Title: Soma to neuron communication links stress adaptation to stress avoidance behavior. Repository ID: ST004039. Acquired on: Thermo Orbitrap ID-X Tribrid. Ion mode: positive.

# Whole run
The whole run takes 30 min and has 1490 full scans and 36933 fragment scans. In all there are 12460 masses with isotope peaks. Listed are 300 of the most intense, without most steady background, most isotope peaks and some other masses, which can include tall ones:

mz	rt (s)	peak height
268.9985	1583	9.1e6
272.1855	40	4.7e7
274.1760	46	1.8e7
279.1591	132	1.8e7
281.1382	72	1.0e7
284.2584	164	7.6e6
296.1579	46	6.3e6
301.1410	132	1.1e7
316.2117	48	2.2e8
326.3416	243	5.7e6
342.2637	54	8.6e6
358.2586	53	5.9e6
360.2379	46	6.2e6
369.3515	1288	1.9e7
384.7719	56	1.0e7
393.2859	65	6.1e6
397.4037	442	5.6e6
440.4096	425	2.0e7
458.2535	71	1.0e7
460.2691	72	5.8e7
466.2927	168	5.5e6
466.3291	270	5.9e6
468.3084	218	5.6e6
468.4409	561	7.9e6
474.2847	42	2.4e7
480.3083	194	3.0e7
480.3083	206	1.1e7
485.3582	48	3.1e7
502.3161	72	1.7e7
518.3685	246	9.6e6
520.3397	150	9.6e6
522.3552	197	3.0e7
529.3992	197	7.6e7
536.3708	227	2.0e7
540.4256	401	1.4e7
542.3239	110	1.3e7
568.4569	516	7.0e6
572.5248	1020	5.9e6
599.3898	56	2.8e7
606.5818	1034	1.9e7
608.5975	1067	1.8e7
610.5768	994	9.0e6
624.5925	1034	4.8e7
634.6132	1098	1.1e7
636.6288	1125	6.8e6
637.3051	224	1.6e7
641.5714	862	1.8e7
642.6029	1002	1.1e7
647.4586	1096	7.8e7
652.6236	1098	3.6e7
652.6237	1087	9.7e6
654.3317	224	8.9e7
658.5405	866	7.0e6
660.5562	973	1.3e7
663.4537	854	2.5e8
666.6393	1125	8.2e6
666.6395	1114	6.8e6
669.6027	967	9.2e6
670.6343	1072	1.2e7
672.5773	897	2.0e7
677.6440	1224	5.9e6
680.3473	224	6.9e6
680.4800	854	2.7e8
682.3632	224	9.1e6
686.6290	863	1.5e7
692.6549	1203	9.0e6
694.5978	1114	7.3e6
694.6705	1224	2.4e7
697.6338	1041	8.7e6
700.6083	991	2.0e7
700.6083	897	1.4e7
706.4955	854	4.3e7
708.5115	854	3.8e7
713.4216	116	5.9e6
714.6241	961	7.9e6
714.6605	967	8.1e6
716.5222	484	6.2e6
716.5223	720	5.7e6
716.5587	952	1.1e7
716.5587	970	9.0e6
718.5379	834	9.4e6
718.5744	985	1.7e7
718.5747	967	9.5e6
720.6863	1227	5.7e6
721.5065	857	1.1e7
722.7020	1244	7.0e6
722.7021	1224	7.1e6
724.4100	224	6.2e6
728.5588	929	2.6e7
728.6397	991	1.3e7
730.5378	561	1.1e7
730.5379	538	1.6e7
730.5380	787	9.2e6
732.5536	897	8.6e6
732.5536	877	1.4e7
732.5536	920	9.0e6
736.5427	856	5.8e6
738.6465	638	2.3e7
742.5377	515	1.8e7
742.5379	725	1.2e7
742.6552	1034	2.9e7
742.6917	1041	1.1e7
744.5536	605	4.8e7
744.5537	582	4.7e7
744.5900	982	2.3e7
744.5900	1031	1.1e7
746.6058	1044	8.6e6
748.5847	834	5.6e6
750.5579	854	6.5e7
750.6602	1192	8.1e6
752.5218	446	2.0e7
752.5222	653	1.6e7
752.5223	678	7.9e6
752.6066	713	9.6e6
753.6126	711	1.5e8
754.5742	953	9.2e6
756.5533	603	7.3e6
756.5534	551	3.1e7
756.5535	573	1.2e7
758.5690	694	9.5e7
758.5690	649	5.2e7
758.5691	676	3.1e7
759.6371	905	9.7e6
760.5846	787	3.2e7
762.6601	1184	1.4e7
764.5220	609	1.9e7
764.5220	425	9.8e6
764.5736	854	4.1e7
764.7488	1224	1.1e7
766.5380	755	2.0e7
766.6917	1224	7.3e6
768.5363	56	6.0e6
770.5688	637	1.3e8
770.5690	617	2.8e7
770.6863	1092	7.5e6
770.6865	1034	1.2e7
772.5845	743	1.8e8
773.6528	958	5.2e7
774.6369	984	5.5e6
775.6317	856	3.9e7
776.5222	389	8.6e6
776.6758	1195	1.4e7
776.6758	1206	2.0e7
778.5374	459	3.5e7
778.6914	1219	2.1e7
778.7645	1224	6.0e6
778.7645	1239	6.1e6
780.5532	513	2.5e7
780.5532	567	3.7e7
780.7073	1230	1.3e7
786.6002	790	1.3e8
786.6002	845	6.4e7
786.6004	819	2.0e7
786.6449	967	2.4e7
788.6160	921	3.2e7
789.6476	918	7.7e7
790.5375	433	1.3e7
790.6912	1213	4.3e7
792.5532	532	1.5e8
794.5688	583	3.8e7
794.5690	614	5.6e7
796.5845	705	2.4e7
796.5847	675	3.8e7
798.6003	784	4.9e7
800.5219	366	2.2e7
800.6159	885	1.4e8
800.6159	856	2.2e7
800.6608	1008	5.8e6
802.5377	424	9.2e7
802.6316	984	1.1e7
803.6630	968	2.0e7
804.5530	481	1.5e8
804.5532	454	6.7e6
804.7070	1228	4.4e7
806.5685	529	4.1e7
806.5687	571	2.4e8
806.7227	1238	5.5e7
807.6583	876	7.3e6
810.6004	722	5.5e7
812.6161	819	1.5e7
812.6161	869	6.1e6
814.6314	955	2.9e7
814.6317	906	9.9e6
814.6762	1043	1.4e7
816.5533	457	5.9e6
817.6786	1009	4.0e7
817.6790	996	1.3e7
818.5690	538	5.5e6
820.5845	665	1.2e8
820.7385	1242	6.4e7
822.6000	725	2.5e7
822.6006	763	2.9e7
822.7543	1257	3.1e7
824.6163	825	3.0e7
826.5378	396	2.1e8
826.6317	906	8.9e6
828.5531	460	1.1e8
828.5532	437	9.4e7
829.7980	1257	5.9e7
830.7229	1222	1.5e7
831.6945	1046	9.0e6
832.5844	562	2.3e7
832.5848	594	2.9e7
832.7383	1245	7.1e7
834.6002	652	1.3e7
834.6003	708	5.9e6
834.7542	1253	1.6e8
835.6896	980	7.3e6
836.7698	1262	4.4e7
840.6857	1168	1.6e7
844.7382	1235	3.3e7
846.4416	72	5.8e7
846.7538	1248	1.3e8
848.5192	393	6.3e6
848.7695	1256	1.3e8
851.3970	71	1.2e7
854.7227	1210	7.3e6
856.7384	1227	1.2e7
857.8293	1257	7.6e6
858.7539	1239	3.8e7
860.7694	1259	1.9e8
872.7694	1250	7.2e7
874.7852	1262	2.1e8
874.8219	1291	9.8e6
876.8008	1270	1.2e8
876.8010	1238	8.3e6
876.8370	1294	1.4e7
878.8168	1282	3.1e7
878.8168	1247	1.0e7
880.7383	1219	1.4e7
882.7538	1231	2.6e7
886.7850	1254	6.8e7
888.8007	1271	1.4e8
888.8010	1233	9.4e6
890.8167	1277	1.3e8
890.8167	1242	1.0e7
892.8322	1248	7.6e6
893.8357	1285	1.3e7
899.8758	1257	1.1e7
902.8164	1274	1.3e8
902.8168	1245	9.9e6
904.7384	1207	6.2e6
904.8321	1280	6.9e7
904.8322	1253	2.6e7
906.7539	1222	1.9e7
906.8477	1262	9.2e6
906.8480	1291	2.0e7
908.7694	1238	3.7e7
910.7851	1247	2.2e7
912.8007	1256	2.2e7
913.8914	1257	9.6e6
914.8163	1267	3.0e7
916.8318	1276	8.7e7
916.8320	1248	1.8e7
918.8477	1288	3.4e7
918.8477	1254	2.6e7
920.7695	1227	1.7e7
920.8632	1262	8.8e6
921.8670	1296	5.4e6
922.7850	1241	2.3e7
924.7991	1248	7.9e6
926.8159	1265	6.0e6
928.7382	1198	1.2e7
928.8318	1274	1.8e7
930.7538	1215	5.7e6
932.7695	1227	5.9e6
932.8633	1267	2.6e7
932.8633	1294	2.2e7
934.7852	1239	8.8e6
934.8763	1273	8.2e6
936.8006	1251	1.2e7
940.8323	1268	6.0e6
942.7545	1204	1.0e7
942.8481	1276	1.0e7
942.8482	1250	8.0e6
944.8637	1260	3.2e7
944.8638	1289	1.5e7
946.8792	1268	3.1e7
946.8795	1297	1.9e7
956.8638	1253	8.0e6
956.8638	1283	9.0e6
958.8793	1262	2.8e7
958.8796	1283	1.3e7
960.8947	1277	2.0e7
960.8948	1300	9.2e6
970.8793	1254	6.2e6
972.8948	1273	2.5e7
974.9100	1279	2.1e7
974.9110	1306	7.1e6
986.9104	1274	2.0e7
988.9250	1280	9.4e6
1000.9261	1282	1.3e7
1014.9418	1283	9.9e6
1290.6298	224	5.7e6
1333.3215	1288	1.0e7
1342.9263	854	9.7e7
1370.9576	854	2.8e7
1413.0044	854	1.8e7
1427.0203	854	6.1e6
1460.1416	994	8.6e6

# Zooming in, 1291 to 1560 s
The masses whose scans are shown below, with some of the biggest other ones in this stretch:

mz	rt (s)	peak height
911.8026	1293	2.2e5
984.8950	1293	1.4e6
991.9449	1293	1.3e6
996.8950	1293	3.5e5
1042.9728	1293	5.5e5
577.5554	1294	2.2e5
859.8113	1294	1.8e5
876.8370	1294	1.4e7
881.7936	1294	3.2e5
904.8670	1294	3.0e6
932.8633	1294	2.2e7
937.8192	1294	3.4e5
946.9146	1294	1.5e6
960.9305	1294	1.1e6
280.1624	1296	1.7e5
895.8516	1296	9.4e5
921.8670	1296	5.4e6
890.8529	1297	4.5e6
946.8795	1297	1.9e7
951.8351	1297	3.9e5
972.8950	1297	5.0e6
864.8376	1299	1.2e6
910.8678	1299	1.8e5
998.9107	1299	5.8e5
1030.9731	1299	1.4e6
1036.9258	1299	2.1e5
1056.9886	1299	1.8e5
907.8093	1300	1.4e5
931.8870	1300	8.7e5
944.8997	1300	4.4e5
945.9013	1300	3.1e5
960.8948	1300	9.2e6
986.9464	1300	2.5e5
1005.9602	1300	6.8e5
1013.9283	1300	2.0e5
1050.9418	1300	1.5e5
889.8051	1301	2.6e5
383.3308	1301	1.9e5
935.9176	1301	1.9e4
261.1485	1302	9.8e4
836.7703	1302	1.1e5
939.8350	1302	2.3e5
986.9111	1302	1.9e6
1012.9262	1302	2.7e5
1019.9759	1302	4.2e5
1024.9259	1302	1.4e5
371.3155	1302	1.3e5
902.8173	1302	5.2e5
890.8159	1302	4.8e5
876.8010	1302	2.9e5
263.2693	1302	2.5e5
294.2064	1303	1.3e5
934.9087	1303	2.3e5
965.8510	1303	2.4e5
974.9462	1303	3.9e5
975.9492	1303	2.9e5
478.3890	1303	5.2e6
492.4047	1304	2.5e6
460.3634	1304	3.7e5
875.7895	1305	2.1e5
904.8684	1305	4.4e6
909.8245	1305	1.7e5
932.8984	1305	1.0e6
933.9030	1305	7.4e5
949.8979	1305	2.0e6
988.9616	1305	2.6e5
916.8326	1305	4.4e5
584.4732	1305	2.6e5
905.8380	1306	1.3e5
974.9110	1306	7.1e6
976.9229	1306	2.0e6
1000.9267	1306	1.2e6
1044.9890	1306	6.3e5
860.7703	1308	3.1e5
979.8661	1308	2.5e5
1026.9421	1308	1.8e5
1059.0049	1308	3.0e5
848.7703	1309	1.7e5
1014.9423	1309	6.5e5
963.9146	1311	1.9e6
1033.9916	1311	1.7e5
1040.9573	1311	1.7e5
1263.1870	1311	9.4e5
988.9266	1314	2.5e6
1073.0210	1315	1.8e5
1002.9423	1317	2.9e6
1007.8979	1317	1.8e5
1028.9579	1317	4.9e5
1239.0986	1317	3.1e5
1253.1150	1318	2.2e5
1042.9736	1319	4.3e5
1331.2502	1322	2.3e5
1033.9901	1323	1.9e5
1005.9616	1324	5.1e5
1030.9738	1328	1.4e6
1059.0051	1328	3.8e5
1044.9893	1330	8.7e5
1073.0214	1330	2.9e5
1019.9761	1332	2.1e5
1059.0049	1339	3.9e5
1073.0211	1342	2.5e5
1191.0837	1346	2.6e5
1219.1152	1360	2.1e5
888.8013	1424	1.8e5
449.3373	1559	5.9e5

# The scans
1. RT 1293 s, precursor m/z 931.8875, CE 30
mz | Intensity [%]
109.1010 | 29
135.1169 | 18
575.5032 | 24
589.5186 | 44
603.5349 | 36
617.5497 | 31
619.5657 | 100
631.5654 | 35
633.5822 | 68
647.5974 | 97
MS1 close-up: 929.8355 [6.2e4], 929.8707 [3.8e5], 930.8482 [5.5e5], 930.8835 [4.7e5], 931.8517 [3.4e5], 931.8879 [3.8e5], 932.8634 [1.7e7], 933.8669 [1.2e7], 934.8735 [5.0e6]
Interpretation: Fragments with one fitting formula: 135.1169 C10H15+, 109.1010 C8H13+.

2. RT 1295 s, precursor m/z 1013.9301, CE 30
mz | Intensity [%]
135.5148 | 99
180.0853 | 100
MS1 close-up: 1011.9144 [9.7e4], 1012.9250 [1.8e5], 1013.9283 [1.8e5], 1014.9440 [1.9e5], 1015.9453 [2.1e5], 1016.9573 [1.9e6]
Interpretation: Tentative composition C65H122NO6+. The selected precursor is its M+1 isotope peak.

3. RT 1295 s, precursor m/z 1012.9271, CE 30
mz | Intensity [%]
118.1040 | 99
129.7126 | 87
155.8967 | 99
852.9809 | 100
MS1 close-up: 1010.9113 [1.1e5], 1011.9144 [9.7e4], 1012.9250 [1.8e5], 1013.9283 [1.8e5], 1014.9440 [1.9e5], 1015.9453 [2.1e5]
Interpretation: Tentative composition C65H122NO6+. A better scan would help confirm this. Much of the strong signal is not assigned to this ion.

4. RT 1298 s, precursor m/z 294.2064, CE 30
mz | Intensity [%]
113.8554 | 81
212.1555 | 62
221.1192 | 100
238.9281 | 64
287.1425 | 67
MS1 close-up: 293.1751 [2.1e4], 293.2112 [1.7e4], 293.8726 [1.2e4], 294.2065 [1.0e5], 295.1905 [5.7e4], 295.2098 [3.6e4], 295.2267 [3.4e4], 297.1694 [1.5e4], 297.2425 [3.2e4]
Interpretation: Tentative composition C17H28NO3+. Much of the strong signal is not assigned to this ion.

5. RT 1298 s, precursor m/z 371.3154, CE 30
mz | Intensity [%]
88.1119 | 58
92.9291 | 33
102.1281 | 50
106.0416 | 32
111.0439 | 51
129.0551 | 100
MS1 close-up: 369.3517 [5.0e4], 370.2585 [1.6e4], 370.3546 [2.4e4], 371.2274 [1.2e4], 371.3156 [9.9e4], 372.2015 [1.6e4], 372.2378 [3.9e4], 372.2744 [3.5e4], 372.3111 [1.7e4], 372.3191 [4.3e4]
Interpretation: Tentative composition C22H43O4+. A better scan would help confirm this.
Annotated peaks:
- 106.0416 C7H6O+•
- 111.0439 C6H7O2+
- 129.0551 C6H9O3+

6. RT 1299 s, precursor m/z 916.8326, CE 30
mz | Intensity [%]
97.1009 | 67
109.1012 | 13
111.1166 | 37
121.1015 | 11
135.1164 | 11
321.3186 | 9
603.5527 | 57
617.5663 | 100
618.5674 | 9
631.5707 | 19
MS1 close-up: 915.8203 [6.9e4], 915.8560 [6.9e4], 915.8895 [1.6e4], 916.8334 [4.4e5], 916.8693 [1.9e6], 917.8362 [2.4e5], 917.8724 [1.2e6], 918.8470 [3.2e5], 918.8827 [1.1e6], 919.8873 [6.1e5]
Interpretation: The ion is C58H110NO6+. The spectrum may be mixed.

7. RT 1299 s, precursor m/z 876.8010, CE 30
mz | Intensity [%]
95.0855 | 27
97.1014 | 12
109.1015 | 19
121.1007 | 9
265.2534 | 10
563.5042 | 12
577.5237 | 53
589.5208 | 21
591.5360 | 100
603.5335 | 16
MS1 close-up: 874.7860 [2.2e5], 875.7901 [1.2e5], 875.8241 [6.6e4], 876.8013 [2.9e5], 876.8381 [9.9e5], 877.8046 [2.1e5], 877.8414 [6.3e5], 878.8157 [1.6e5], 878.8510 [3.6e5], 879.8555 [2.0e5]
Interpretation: The ion is C55H106NO6+. The spectrum may be mixed.

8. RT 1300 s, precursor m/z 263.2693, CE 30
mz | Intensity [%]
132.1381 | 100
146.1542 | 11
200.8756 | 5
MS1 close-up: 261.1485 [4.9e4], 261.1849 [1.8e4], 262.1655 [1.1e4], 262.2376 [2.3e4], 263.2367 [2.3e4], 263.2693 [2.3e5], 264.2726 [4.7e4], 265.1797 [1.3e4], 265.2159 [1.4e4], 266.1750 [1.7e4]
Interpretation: Tentative composition C14H35N2O2+.
Annotated peaks:
- 132.1381 C7H18NO+
- 146.1542 C8H20NO+

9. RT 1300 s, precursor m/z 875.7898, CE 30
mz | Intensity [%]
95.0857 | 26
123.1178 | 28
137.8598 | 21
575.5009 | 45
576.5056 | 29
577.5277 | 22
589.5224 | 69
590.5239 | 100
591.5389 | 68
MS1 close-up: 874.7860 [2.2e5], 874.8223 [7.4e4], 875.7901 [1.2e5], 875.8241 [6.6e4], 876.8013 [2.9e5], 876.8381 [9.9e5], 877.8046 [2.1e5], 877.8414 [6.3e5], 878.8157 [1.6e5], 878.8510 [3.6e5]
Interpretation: The ion is C55H104NO6+. The selected precursor is its M+1 isotope peak.

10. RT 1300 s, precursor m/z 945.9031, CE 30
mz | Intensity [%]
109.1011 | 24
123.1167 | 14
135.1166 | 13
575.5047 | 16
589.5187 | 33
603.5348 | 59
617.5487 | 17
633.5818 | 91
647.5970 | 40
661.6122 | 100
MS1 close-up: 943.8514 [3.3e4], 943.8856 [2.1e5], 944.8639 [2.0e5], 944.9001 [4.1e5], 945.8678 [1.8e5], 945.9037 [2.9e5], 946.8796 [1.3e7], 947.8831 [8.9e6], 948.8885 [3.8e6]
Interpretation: Tentative composition C61H118NO5+.

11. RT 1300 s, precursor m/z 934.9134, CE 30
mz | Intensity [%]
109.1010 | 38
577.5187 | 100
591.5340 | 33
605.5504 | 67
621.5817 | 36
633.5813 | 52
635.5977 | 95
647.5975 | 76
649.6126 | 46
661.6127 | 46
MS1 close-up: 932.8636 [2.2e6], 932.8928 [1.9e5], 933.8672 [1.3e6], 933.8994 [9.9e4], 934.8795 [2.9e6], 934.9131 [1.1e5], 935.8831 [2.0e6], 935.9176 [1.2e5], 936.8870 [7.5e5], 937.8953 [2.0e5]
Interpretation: Fragments with one fitting formula: 109.1010 C8H13+. The spectrum may be mixed.

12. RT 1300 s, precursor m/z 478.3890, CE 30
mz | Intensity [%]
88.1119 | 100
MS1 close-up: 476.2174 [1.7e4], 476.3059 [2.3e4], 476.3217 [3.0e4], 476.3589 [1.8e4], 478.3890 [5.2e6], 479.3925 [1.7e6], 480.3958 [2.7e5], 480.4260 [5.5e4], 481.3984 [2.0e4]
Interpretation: The ion is C29H52NO4+. A better scan would help confirm this.
Annotated peaks:
- 88.1119 C5H14N+

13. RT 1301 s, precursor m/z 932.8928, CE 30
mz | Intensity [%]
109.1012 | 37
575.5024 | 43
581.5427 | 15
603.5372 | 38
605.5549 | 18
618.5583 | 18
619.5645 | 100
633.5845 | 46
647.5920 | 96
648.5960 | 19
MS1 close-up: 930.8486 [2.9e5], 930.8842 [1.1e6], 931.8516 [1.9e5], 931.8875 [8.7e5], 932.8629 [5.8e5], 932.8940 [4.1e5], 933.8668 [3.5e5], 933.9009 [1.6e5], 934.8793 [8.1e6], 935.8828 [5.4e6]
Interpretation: Tentative composition C60H116NO5+. The selected precursor is its M+2 isotope peak. The spectrum may be mixed.

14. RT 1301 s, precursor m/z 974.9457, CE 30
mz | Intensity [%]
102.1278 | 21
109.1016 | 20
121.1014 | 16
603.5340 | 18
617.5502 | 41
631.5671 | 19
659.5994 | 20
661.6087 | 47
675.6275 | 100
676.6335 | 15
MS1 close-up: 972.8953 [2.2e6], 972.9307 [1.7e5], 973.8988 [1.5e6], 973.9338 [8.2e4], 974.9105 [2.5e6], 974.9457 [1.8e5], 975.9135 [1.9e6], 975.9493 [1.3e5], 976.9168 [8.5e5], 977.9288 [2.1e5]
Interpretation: Fragments with one fitting formula: 121.1014 C9H13+, 102.1278 C6H16N+. The spectrum may be mixed.

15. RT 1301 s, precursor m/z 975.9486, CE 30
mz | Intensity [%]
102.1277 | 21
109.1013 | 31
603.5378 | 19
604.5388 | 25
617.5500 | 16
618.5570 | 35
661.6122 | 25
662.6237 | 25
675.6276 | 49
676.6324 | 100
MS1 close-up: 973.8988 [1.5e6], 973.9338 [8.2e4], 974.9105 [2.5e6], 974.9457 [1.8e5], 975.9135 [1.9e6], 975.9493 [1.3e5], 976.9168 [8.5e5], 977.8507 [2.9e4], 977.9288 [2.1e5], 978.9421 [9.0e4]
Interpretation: Fragments with one fitting formula: 109.1013 C8H13+, 102.1277 C6H16N+. The spectrum may be mixed.

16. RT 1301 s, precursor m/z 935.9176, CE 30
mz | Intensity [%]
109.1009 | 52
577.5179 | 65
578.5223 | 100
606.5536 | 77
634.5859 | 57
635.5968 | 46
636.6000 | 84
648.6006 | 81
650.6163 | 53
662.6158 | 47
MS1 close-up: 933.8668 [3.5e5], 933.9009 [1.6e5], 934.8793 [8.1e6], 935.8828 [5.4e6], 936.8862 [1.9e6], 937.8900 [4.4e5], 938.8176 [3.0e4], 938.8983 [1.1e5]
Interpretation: Fragments with one fitting formula: 109.1009 C8H13+. The spectrum may be mixed.

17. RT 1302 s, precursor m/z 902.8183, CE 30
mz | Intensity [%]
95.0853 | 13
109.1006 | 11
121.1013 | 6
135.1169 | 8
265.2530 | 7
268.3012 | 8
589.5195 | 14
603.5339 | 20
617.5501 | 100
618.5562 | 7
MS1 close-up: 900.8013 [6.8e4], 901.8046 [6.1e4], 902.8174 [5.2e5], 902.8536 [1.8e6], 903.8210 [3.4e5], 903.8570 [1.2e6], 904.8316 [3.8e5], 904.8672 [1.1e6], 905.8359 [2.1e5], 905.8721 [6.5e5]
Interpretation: Tentative composition C57H108NO6+.
Annotated peaks:
- 95.0853 C7H11+
- 109.1006 C8H13+
- 121.1013 C9H13+
- 135.1169 C10H15+
- 265.2530 C18H33O+
- 589.5195 C38H69O4+
- 603.5339 C39H71O4+
- 617.5501 C40H73O4+

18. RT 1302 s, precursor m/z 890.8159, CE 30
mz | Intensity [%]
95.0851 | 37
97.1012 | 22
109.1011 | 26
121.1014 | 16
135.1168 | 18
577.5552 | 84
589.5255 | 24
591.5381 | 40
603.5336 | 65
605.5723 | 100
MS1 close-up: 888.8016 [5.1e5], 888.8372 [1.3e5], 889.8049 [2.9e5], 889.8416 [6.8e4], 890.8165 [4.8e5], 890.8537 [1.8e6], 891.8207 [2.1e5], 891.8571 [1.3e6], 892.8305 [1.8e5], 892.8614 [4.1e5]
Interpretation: The ion is C56H108NO6+.
Annotated peaks:
- 95.0851 C7H11+
- 97.1012 C7H13+
- 109.1011 C8H13+
- 121.1014 C9H13+
- 135.1168 C10H15+
- 577.5552 C38H73O3+
- 603.5336 C39H71O4+

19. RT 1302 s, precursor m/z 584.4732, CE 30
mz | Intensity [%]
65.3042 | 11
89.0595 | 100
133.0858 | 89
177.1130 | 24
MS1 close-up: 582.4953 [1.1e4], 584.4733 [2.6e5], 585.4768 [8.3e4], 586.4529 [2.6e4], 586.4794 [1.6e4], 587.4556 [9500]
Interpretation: Tentatively CCCCCCCCCCCCCCOCCOCCOCCOCCOCCOCCOCCOCCO or a related isomer (C30H62O9, [M+NH4]+).
Annotated peaks:
- 89.0595 C4H9O2+
- 133.0858 C6H13O3+

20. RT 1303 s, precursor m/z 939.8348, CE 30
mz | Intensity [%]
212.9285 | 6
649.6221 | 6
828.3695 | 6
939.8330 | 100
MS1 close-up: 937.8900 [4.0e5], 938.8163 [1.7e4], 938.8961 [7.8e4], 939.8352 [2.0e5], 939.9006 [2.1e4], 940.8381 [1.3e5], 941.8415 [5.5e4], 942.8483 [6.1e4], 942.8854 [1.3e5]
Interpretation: The ion is C59H112NaO6+. This ion alone may not settle the call.

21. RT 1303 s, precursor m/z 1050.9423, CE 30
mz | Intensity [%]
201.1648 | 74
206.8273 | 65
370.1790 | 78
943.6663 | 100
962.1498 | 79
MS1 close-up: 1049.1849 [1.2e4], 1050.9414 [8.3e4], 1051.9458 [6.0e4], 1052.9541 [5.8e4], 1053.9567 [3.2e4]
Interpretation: Tentative composition C68H124NO6+. A better scan would help confirm this. Much of the strong signal is not assigned to this ion.

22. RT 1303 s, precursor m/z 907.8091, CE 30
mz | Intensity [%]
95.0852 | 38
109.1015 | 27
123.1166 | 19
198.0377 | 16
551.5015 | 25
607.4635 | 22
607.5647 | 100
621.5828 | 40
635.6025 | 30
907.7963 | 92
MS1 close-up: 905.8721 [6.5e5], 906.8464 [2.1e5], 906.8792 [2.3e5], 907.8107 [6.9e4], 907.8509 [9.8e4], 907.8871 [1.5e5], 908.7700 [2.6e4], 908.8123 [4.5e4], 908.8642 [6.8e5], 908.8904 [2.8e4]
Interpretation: Tentative composition C58H108NaO5+. The spectrum may be mixed.
Annotated peaks:
- 95.0852 C7H11+
- 109.1015 C8H13+
- 123.1166 C9H15+
- 607.5647 C39H75O4+

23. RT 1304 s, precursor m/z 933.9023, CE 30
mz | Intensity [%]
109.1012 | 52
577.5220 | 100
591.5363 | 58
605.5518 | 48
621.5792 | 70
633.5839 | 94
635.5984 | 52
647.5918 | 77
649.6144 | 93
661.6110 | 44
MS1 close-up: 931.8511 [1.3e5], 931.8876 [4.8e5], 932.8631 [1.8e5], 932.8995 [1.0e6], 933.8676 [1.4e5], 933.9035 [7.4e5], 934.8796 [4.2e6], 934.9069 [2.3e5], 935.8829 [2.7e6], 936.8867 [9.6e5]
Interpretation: Fragments with one fitting formula: 109.1012 C8H13+.

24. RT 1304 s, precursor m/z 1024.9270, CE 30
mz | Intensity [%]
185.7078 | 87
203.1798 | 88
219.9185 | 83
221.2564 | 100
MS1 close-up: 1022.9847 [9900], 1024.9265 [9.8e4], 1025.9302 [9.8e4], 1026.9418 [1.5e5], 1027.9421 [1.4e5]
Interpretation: Tentative composition C66H122NO6+. A better scan would help confirm this. Much of the strong signal is not assigned to this ion.

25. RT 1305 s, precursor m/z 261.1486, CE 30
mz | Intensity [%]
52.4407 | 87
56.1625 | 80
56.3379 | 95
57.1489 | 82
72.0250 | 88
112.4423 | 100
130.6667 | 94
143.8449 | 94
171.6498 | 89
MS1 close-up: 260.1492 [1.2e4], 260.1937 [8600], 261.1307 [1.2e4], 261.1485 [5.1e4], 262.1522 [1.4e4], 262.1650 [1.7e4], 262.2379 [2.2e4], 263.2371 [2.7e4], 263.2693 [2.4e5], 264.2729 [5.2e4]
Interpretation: Tentative composition C16H21O3+. This ion alone may not settle the call. Much of the strong signal is not assigned to this ion.

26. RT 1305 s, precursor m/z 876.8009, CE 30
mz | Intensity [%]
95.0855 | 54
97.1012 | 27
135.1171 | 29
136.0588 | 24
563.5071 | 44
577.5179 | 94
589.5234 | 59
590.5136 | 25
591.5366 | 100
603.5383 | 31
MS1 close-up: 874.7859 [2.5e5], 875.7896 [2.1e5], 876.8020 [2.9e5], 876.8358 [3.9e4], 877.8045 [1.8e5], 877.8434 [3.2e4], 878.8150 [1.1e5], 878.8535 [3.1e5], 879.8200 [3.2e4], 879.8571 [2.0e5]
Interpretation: The ion is C55H106NO6+.

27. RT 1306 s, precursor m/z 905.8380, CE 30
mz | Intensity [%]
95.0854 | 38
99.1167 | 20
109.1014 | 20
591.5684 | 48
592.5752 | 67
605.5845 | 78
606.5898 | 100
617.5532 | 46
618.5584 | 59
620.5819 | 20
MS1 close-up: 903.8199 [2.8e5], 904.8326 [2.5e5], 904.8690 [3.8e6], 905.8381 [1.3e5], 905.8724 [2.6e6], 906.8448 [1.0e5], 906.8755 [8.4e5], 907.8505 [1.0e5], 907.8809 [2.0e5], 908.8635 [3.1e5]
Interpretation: Tentative composition C57H110NO6+. The selected precursor is its M+1 isotope peak. The spectrum may be mixed.

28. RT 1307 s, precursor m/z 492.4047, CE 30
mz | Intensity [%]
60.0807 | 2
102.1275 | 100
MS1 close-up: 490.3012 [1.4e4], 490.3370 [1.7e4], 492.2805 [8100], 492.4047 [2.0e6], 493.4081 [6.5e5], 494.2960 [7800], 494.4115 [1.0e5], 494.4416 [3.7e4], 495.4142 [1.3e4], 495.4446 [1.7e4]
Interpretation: Tentative composition C30H54NO4+.
Annotated peaks:
- 102.1275 C6H16N+

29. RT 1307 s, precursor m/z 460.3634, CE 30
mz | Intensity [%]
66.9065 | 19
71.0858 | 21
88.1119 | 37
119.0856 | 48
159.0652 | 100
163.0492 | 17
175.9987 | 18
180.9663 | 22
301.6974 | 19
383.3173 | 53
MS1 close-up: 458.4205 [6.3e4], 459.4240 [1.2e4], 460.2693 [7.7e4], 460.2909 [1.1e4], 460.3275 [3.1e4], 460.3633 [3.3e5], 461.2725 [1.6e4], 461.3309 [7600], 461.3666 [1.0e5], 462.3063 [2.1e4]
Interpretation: The ion is C25H50NO6+. Likely class: Glycerolipids. A better scan would help confirm this.
Annotated peaks:
- 71.0858 C5H11+
- 119.0856 C9H11+
- 159.0652 C7H11O4+

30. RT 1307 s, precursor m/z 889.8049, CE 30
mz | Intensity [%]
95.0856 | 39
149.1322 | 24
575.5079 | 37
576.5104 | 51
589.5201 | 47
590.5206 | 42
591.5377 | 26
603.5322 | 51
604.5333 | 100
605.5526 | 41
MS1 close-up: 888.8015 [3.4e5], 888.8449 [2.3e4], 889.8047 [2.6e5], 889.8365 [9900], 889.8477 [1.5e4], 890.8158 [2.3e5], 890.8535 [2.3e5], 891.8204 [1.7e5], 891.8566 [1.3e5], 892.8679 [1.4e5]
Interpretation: The ion is C56H106NO6+. The selected precursor is its M+1 isotope peak.

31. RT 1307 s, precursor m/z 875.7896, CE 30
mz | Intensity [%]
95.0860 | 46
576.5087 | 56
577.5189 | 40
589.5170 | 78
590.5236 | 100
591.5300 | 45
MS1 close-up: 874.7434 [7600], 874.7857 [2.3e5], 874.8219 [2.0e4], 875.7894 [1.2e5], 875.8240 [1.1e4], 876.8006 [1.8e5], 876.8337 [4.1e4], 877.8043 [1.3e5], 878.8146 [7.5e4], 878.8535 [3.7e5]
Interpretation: The ion is C55H104NO6+. The selected precursor is its M+1 isotope peak.

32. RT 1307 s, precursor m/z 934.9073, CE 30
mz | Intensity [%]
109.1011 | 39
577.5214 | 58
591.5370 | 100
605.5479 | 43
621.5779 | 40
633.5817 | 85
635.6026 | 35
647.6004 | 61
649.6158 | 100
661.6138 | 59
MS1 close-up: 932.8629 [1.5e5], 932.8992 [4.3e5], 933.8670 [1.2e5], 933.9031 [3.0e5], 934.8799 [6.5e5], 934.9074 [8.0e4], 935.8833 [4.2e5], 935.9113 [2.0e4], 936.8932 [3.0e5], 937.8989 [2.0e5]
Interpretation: Fragments with one fitting formula: 109.1011 C8H13+. The spectrum may be mixed.

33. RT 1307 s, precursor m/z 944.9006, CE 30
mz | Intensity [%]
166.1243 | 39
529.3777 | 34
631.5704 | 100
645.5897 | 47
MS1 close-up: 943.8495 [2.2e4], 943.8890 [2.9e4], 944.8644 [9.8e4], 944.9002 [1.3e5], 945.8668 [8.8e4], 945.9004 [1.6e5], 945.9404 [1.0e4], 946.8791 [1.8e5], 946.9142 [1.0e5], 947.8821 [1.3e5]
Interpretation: Tentative composition C61H118NO5+. A better scan would help confirm this. Much of the strong signal is not assigned to this ion.

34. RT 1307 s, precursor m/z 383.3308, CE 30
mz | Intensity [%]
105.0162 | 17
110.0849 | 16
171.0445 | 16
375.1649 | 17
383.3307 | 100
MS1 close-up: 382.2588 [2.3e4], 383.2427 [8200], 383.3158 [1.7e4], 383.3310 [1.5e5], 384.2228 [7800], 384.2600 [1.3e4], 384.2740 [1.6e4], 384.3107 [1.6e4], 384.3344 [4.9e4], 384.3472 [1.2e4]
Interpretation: Tentative composition C27H43O+. A better scan would help confirm this.

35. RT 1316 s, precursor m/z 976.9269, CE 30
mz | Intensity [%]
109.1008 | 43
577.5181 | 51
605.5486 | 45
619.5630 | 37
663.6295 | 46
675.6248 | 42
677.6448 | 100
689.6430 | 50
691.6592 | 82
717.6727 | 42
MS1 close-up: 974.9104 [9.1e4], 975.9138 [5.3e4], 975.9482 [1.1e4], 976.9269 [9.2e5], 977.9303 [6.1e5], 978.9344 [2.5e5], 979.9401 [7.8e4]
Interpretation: Lipid: TG 59:1 (C62H118O6, [M+NH4]+). Only the total of carbons and double bonds is known.
Annotated peaks:
- 109.1008 C8H13+
- 577.5181 C37H69O4+
- 605.5486 C39H73O4+
- 677.6448 C44H85O4+
- 689.6430 C45H85O4+
- 691.6592 C45H87O4+
- 717.6727 C47H89O4+

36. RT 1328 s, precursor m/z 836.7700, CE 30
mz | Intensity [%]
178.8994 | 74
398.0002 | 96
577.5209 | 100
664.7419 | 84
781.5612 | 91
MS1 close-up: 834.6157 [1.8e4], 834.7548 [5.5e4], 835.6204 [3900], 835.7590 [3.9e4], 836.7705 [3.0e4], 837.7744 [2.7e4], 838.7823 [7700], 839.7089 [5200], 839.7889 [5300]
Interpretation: Tentative composition C52H102NO6+. Much of the strong signal is not assigned to this ion.

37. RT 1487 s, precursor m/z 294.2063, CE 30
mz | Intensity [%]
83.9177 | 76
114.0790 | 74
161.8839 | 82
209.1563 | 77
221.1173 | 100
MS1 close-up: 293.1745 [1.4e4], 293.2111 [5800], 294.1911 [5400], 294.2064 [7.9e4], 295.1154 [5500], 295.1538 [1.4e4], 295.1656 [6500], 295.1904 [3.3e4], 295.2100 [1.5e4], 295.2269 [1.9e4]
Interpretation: The ion is C17H28NO3+. Much of the strong signal is not assigned to this ion.

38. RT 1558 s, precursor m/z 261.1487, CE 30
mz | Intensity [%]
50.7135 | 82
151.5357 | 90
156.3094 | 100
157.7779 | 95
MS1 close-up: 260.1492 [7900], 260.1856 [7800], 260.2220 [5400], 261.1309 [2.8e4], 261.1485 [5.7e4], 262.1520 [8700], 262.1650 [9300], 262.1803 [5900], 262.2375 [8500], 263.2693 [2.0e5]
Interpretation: The ion is C16H21O3+. This ion alone may not settle the call. Much of the strong signal is not assigned to this ion.

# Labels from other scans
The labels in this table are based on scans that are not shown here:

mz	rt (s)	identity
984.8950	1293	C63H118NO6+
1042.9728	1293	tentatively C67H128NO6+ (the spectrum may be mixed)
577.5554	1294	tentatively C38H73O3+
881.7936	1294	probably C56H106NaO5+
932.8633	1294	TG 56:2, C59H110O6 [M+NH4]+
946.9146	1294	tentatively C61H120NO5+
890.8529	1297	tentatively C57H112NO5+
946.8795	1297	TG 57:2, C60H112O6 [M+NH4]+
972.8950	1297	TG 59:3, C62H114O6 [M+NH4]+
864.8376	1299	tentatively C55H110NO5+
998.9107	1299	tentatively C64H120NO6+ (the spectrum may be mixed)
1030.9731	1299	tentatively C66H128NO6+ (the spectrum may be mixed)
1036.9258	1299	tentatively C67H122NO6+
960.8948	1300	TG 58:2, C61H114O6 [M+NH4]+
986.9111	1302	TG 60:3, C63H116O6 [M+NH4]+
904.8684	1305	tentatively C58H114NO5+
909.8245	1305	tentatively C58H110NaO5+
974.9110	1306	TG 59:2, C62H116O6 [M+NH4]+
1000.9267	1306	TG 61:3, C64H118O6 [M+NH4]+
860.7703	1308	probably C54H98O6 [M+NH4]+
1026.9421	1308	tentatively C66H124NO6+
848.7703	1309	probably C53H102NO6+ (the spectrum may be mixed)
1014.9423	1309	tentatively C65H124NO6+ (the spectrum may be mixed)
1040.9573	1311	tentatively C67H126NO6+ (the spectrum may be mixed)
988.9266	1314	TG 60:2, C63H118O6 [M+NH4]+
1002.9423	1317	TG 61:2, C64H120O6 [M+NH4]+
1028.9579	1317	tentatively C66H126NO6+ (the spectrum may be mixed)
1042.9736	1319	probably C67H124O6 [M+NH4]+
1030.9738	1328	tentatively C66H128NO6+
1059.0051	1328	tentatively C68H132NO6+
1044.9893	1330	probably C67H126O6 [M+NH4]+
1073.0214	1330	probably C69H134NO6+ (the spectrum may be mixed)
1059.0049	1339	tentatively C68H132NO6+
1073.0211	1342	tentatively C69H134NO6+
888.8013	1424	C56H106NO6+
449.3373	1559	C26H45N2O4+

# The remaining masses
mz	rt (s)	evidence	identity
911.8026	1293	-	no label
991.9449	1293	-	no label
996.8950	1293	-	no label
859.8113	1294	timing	probably [M+H]+ of the molecule that gives 881.7936 (C56H106O5)
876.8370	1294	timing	probably [M+NH4]+ of the molecule that gives 881.7936 (C56H106O5)
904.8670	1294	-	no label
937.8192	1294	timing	probably [M+Na]+ of the molecule that gives 932.8633 (TG 56:2)
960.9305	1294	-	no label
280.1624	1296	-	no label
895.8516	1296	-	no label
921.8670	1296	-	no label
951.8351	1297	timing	probably [M+Na]+ of the molecule that gives 946.8795 (TG 57:2)
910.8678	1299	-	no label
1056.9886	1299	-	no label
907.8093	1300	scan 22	tentatively C58H108NaO5+ (the spectrum may be mixed)
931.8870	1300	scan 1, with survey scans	probably an isotope peak of 930.8842
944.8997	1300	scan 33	tentatively C61H118NO5+ (the spectrum may be mixed)
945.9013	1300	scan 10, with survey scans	probably an isotope peak of 944.8997
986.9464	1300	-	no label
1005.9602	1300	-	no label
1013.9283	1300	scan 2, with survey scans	probably an isotope peak of 1012.9262
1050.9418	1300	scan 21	tentatively C68H124NO6+ (the spectrum may be mixed)
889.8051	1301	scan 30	perhaps an isotope peak of C56H106NO6+
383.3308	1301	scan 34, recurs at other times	tentatively C27H43O+ (perhaps background, or a peak's tail)
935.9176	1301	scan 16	no label
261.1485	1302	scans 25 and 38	tentatively C16H21O3+ (the spectrum may be mixed)
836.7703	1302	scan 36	tentatively C52H102NO6+ (the spectrum may be mixed)
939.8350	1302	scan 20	probably C59H112NaO6+
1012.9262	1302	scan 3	tentatively C65H122NO6+ (the spectrum may be mixed)
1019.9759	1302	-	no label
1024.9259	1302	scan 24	tentatively C66H122NO6+ (the spectrum may be mixed)
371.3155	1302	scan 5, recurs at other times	tentatively C22H43O4+ (perhaps background, or a peak's tail)
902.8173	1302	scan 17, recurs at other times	tentatively C57H108NO6+ (perhaps background, or a peak's tail)
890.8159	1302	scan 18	C56H108NO6+
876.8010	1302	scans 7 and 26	probably C55H106NO6+ (the spectrum may be mixed)
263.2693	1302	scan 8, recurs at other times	tentatively C14H35N2O2+ (perhaps background, or a peak's tail)
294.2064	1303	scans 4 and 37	tentatively C17H28NO3+ (the spectrum may be mixed)
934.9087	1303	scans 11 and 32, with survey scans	probably an isotope peak of 932.8984
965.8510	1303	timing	probably [M+Na]+ of the molecule that gives 960.8948 (TG 58:2)
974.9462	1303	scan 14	no label
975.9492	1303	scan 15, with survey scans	probably an isotope peak of 974.9462
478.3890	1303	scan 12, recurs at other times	probably C29H52NO4+ (perhaps background, or a peak's tail)
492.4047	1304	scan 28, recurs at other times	tentatively C30H54NO4+ (perhaps background, or a peak's tail)
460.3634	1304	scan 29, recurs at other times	probably C25H50NO6+ (perhaps background, or a peak's tail)
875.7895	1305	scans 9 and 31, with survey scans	probably an isotope peak of 874.7860
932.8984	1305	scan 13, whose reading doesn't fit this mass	no label
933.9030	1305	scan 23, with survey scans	probably an isotope peak of 932.8984
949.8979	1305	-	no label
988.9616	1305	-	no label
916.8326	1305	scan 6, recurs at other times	probably C58H110NO6+ (the spectrum may be mixed) (perhaps background, or a peak's tail)
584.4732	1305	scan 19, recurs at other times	tentatively CCCCCCCCCCCCCCOCCOCCOCCOCCOCCOCCOCCOCCO or an isomer, C30H62O9 [M+NH4]+, usually a lab contaminant (perhaps background, or a peak's tail)
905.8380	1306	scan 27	perhaps an isotope peak of C57H110NO6+
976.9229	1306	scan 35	TG 59:1, C62H118O6 [M+NH4]+
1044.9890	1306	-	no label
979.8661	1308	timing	probably [M+Na]+ of the molecule that gives 974.9110 (TG 59:2)
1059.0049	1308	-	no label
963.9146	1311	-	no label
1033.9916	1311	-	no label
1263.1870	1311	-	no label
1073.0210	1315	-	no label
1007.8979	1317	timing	probably [M+Na]+ of the molecule that gives 1002.9423 (TG 61:2)
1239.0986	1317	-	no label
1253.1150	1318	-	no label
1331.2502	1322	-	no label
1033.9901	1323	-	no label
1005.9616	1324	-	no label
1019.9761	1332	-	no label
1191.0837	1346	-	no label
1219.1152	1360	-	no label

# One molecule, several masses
- At 1294 s, 2 masses probably come from one molecule, TG 56:2 (C59H110O6): 932.8633 [M+NH4]+ and 937.8192 [M+Na]+.
- At 1294 s, 3 masses probably come from one molecule, C56H106O5: 881.7936 [M+Na]+, 859.8113 [M+H]+ and 876.8370 [M+NH4]+.
- At 1297 s, 2 masses probably come from one molecule, TG 57:2 (C60H112O6): 946.8795 [M+NH4]+ and 951.8351 [M+Na]+.
- At 1300 s, 2 masses probably come from one molecule, TG 58:2 (C61H114O6): 960.8948 [M+NH4]+ and 965.8510 [M+Na]+.
- At 1306 s, 2 masses probably come from one molecule, TG 59:2 (C62H116O6): 974.9110 [M+NH4]+ and 979.8661 [M+Na]+.
- At 1317 s, 2 masses probably come from one molecule, TG 61:2 (C64H120O6): 1002.9423 [M+NH4]+ and 1007.8979 [M+Na]+.